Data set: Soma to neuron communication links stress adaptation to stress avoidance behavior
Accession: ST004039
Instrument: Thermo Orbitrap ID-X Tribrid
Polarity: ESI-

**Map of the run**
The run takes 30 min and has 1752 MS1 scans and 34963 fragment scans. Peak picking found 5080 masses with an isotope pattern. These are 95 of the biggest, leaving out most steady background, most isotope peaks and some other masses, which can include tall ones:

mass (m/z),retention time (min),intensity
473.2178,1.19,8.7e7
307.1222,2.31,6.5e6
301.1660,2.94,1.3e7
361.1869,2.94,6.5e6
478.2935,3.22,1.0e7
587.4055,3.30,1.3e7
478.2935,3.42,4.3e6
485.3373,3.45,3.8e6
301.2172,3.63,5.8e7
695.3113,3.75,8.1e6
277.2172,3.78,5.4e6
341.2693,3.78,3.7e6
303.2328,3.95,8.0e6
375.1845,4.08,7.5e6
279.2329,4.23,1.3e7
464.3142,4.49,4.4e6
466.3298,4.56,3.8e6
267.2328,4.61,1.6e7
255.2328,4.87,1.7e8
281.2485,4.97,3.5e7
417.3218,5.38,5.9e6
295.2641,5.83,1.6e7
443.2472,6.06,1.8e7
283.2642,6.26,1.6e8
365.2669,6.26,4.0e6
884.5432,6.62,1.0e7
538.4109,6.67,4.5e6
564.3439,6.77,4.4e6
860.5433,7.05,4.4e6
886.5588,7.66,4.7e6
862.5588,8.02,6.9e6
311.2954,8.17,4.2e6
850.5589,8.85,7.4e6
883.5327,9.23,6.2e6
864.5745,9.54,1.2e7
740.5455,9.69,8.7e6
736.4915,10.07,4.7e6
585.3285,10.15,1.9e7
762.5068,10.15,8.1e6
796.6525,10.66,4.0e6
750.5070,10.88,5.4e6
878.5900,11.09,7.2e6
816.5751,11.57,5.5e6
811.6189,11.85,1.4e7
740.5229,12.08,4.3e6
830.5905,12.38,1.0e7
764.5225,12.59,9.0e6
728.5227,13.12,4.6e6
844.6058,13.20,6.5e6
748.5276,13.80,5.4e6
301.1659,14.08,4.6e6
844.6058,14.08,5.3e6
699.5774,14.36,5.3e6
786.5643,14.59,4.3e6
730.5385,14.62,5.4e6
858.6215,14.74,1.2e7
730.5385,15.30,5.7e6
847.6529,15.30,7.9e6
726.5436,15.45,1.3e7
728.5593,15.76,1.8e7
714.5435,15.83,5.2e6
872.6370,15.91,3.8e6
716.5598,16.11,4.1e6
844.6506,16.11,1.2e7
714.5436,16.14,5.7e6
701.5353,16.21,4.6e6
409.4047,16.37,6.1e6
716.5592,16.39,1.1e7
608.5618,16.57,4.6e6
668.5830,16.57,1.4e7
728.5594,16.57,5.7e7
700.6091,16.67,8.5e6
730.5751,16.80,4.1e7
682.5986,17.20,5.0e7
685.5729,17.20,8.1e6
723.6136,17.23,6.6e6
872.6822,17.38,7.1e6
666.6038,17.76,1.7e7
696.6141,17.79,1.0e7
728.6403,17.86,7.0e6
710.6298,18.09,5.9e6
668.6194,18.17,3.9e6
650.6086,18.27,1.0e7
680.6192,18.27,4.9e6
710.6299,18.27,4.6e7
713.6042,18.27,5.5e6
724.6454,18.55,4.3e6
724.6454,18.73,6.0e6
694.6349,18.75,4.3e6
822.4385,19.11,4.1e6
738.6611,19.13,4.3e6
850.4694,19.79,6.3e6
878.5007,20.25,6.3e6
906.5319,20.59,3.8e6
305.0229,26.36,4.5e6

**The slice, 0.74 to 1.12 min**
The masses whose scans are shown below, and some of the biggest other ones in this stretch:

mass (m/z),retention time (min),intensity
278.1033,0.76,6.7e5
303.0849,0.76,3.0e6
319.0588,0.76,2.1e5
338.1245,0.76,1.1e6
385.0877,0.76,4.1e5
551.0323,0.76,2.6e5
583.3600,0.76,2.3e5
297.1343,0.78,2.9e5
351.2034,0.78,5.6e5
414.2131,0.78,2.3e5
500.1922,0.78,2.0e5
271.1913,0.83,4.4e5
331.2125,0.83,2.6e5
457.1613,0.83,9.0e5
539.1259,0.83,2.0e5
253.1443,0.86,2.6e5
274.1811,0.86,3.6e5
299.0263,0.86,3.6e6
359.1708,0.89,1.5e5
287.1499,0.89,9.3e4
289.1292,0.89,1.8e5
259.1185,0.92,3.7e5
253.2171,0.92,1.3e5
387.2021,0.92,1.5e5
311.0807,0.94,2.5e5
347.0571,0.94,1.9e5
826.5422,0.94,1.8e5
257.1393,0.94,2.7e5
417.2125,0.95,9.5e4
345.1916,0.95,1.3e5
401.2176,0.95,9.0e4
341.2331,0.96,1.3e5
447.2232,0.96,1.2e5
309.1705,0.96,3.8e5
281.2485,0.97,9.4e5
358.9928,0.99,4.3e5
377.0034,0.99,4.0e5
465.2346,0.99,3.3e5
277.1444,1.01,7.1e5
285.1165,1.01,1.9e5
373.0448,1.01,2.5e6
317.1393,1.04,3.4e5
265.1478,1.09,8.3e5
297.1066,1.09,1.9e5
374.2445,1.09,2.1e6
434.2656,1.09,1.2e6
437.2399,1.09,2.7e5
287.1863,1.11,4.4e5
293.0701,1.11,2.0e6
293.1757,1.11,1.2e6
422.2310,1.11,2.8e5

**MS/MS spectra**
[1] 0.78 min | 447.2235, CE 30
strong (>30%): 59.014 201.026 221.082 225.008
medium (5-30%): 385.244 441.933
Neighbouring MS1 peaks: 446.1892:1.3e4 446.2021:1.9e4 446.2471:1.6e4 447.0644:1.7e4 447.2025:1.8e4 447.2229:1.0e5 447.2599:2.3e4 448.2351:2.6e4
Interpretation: The ion is C21H35O10-. This scan alone may not settle the call. Much of the strong signal is not assigned to this ion.

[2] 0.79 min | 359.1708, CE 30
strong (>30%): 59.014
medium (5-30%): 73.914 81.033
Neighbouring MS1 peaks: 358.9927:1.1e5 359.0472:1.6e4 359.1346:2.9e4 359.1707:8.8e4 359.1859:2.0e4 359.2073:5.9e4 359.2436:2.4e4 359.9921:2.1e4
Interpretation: The ion is C17H27O8-. Estimated probability 0.90.
Fragment ions: m/z 59.014 C2H3O2-

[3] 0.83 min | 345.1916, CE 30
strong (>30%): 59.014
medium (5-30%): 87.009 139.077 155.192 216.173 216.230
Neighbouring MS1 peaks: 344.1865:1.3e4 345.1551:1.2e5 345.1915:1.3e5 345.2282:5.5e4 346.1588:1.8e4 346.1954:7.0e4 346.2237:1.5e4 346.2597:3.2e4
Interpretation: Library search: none. Formula: undetermined. The spectrum may be mixed.

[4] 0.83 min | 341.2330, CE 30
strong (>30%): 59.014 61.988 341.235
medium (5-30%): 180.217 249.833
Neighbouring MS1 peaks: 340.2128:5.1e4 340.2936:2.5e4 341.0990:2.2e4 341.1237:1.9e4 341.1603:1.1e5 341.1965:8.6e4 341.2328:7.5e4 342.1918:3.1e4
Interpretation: Tentative composition C19H33O5-. Estimated probability 0.87. The spectrum may be mixed.
Fragment ions: m/z 59.014 C2H3O2-; m/z 341.235 C19H33O5- precursor

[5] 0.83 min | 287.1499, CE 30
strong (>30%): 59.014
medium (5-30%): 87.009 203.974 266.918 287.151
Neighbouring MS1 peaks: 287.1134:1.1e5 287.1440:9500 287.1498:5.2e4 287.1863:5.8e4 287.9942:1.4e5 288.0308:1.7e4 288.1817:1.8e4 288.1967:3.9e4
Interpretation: The ion is C14H23O6-. This scan alone may not settle the call. Estimated probability 0.93. The spectrum may be mixed.
Fragment ions: m/z 59.014 C2H3O2-; m/z 87.009 C3H3O3-; m/z 287.151 C14H23O6- precursor

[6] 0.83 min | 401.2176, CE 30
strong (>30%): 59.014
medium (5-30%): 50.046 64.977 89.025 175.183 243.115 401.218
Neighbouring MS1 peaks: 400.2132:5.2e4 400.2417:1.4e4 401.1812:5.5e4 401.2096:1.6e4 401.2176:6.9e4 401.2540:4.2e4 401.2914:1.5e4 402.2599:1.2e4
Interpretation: The ion is C20H33O8-. Estimated probability 0.95.
Fragment ions: m/z 59.014 C2H3O2-; m/z 89.025 C3H5O3-; m/z 401.218 C20H33O8- precursor

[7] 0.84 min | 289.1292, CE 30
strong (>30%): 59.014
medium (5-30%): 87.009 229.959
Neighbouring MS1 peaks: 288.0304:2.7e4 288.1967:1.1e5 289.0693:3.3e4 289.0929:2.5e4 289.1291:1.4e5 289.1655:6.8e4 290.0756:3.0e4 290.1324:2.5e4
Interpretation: The ion is C13H21O7-. Estimated probability 0.93.
Fragment ions: m/z 59.014 C2H3O2-; m/z 87.009 C3H3O3-

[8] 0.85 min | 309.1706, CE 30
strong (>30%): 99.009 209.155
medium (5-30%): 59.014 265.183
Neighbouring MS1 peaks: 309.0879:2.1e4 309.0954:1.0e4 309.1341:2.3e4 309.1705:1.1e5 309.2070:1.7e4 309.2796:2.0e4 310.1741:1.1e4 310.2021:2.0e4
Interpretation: Tentative composition C17H25O5-. Estimated probability 0.54.
Fragment ions: m/z 59.014 C2H3O2-; m/z 99.009 C4H3O3-; m/z 209.155 C13H21O2-

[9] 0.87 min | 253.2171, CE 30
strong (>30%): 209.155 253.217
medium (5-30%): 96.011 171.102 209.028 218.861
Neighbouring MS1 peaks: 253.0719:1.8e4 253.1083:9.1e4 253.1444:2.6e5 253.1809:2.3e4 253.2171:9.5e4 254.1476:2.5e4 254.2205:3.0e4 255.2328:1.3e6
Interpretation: C16H29O2-; most likely C16H30O2 as [M-H]-. No structure assigned. Estimated probability 0.77. The spectrum may be mixed.
Fragment ions: m/z 209.155 C13H21O2- (loss of C3H8); m/z 253.217 C16H29O2- precursor

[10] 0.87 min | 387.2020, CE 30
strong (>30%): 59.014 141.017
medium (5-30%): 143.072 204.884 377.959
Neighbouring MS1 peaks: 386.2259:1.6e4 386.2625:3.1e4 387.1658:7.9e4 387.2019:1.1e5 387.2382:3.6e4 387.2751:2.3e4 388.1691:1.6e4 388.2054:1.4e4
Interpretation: Tentative composition C19H31O8-. Estimated probability 0.54. The spectrum may be mixed.
Fragment ions: m/z 59.014 C2H3O2-

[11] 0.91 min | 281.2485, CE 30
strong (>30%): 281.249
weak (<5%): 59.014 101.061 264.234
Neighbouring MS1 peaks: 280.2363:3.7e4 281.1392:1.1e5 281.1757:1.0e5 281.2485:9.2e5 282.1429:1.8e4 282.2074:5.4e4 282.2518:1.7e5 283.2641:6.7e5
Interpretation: The ion is C18H33O2-. Estimated probability 0.94.
Fragment ions: m/z 59.014 C2H3O2-; m/z 101.061 C5H9O2-; m/z 281.249 C18H33O2- precursor

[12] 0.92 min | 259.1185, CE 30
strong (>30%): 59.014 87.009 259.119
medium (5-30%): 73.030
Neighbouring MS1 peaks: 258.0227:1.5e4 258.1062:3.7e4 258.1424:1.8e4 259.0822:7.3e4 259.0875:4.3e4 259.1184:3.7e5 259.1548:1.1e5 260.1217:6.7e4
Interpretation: The ion is C12H19O6-. Estimated probability 0.99.
Fragment ions: m/z 59.014 C2H3O2-; m/z 73.030 C3H5O2-; m/z 87.009 C3H3O3-; m/z 259.119 C12H19O6- precursor

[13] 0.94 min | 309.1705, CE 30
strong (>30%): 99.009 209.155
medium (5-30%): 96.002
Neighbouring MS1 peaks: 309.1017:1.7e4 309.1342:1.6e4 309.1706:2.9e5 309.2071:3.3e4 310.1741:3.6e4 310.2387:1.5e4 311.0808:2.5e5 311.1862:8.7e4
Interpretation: The ion is C17H25O5-. Estimated probability 0.95.
Fragment ions: m/z 99.009 C4H3O3-; m/z 209.155 C13H21O2-

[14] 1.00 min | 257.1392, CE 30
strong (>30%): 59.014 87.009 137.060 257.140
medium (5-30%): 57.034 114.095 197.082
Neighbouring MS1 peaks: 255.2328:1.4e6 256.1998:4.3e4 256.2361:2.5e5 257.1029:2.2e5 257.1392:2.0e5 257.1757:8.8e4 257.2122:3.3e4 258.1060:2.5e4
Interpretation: The ion is C13H21O5-. Estimated probability 1.00.
Fragment ions: m/z 57.034 C3H5O-; m/z 59.014 C2H3O2-; m/z 87.009 C3H3O3-; m/z 197.082 C10H13O4- (loss of C3H8O); m/z 257.140 C13H21O5- precursor

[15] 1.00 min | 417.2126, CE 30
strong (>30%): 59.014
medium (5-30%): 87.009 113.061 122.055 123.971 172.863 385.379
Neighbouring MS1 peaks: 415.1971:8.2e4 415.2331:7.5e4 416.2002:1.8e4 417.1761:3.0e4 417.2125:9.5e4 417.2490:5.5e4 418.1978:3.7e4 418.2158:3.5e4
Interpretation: The ion is C20H33O9-. Estimated probability 0.97.
Fragment ions: m/z 59.014 C2H3O2-; m/z 87.009 C3H3O3-; m/z 113.061 C6H9O2-

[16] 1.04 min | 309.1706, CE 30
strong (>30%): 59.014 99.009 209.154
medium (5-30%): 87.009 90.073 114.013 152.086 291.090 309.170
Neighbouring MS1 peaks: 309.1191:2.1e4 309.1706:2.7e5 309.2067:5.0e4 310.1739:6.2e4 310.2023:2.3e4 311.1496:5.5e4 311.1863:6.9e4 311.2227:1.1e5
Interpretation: Tentative composition C17H25O5-. Estimated probability 0.54.
Fragment ions: m/z 59.014 C2H3O2-; m/z 87.009 C3H3O3-; m/z 99.009 C4H3O3-; m/z 209.154 C13H21O2-; m/z 309.170 C17H25O5- precursor

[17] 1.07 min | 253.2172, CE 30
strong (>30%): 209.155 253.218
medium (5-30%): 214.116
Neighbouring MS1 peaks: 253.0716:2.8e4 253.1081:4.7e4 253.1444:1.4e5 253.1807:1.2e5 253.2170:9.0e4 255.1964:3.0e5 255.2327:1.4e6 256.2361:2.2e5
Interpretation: The ion is C16H29O2-. This scan alone may not settle the call. Estimated probability 0.98. The spectrum may be mixed.
Fragment ions: m/z 209.155 C13H21O2- (loss of C3H8); m/z 253.218 C16H29O2- precursor

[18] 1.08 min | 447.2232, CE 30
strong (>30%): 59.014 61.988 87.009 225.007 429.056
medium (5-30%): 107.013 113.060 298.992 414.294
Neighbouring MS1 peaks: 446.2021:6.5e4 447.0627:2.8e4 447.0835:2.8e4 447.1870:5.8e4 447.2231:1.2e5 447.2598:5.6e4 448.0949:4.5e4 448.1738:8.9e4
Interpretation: Tentative composition C21H35O10-. This scan alone may not settle the call. Much of the strong signal is not assigned to this ion. The spectrum may be mixed.

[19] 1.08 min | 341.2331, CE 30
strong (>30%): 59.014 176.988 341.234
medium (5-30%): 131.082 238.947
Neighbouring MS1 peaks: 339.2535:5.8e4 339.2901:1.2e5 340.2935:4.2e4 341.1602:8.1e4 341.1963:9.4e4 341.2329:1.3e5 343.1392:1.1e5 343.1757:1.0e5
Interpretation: Tentative composition C19H33O5-. Estimated probability 0.77. The spectrum may be mixed.
Fragment ions: m/z 59.014 C2H3O2-; m/z 341.234 C19H33O5- precursor

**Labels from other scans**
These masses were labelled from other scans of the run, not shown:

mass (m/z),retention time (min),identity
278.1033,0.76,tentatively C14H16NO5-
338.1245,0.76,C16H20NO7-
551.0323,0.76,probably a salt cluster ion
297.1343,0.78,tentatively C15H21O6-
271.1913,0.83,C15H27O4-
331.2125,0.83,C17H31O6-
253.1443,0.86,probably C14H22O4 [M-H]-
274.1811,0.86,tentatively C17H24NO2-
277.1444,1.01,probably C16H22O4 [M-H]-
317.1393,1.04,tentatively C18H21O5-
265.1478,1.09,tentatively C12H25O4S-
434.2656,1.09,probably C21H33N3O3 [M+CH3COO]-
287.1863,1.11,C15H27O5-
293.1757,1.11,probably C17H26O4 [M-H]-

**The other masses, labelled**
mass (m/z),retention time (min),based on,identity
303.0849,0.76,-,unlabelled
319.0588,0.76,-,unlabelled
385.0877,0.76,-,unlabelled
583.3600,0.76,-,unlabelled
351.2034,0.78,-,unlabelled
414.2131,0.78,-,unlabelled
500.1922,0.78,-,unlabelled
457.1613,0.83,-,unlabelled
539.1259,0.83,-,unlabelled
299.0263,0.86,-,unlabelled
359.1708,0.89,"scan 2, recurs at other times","C17H27O8- (perhaps background, or a peak's tail)"
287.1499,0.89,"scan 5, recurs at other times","probably C14H23O6- (the spectrum may be mixed) (perhaps background, or a peak's tail)"
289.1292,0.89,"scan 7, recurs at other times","C13H21O7- (perhaps background, or a peak's tail)"
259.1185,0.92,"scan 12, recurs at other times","C12H19O6- (perhaps background, or a peak's tail)"
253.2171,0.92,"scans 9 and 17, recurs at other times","probably C16H30O2 [M-H]- (the spectrum may be mixed) (perhaps background, or a peak's tail)"
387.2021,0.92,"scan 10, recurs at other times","tentatively C19H31O8- (the spectrum may be mixed) (perhaps background, or a peak's tail)"
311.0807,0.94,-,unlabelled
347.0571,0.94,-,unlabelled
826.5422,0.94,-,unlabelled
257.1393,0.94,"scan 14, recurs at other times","C13H21O5- (perhaps background, or a peak's tail)"
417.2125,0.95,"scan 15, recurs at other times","C20H33O9- (perhaps background, or a peak's tail)"
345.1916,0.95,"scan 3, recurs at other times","unlabelled (perhaps background, or a peak's tail)"
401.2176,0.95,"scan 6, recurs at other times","C20H33O8- (perhaps background, or a peak's tail)"
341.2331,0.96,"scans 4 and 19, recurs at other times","tentatively C19H33O5- (the spectrum may be mixed) (perhaps background, or a peak's tail)"
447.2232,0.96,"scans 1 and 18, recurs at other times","probably C21H35O10- (the spectrum may be mixed) (perhaps background, or a peak's tail)"
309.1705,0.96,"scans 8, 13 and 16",tentatively C17H25O5-
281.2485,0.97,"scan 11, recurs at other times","C18H33O2- (perhaps background, or a peak's tail)"
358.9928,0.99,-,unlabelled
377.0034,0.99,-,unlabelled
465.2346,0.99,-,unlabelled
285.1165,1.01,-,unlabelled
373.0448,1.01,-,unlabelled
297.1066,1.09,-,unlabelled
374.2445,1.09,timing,probably [M-H]- of the molecule that gives 434.2656 (C21H33N3O3)
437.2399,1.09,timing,probably [M+NO3]- of the molecule that gives 434.2656 (C21H33N3O3)
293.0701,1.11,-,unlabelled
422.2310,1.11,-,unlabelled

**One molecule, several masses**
- At 1.09 min, 3 masses probably come from one molecule, C21H33N3O3: 434.2656 [M+CH3COO]-, 374.2445 [M-H]- and 437.2399 [M+NO3]-.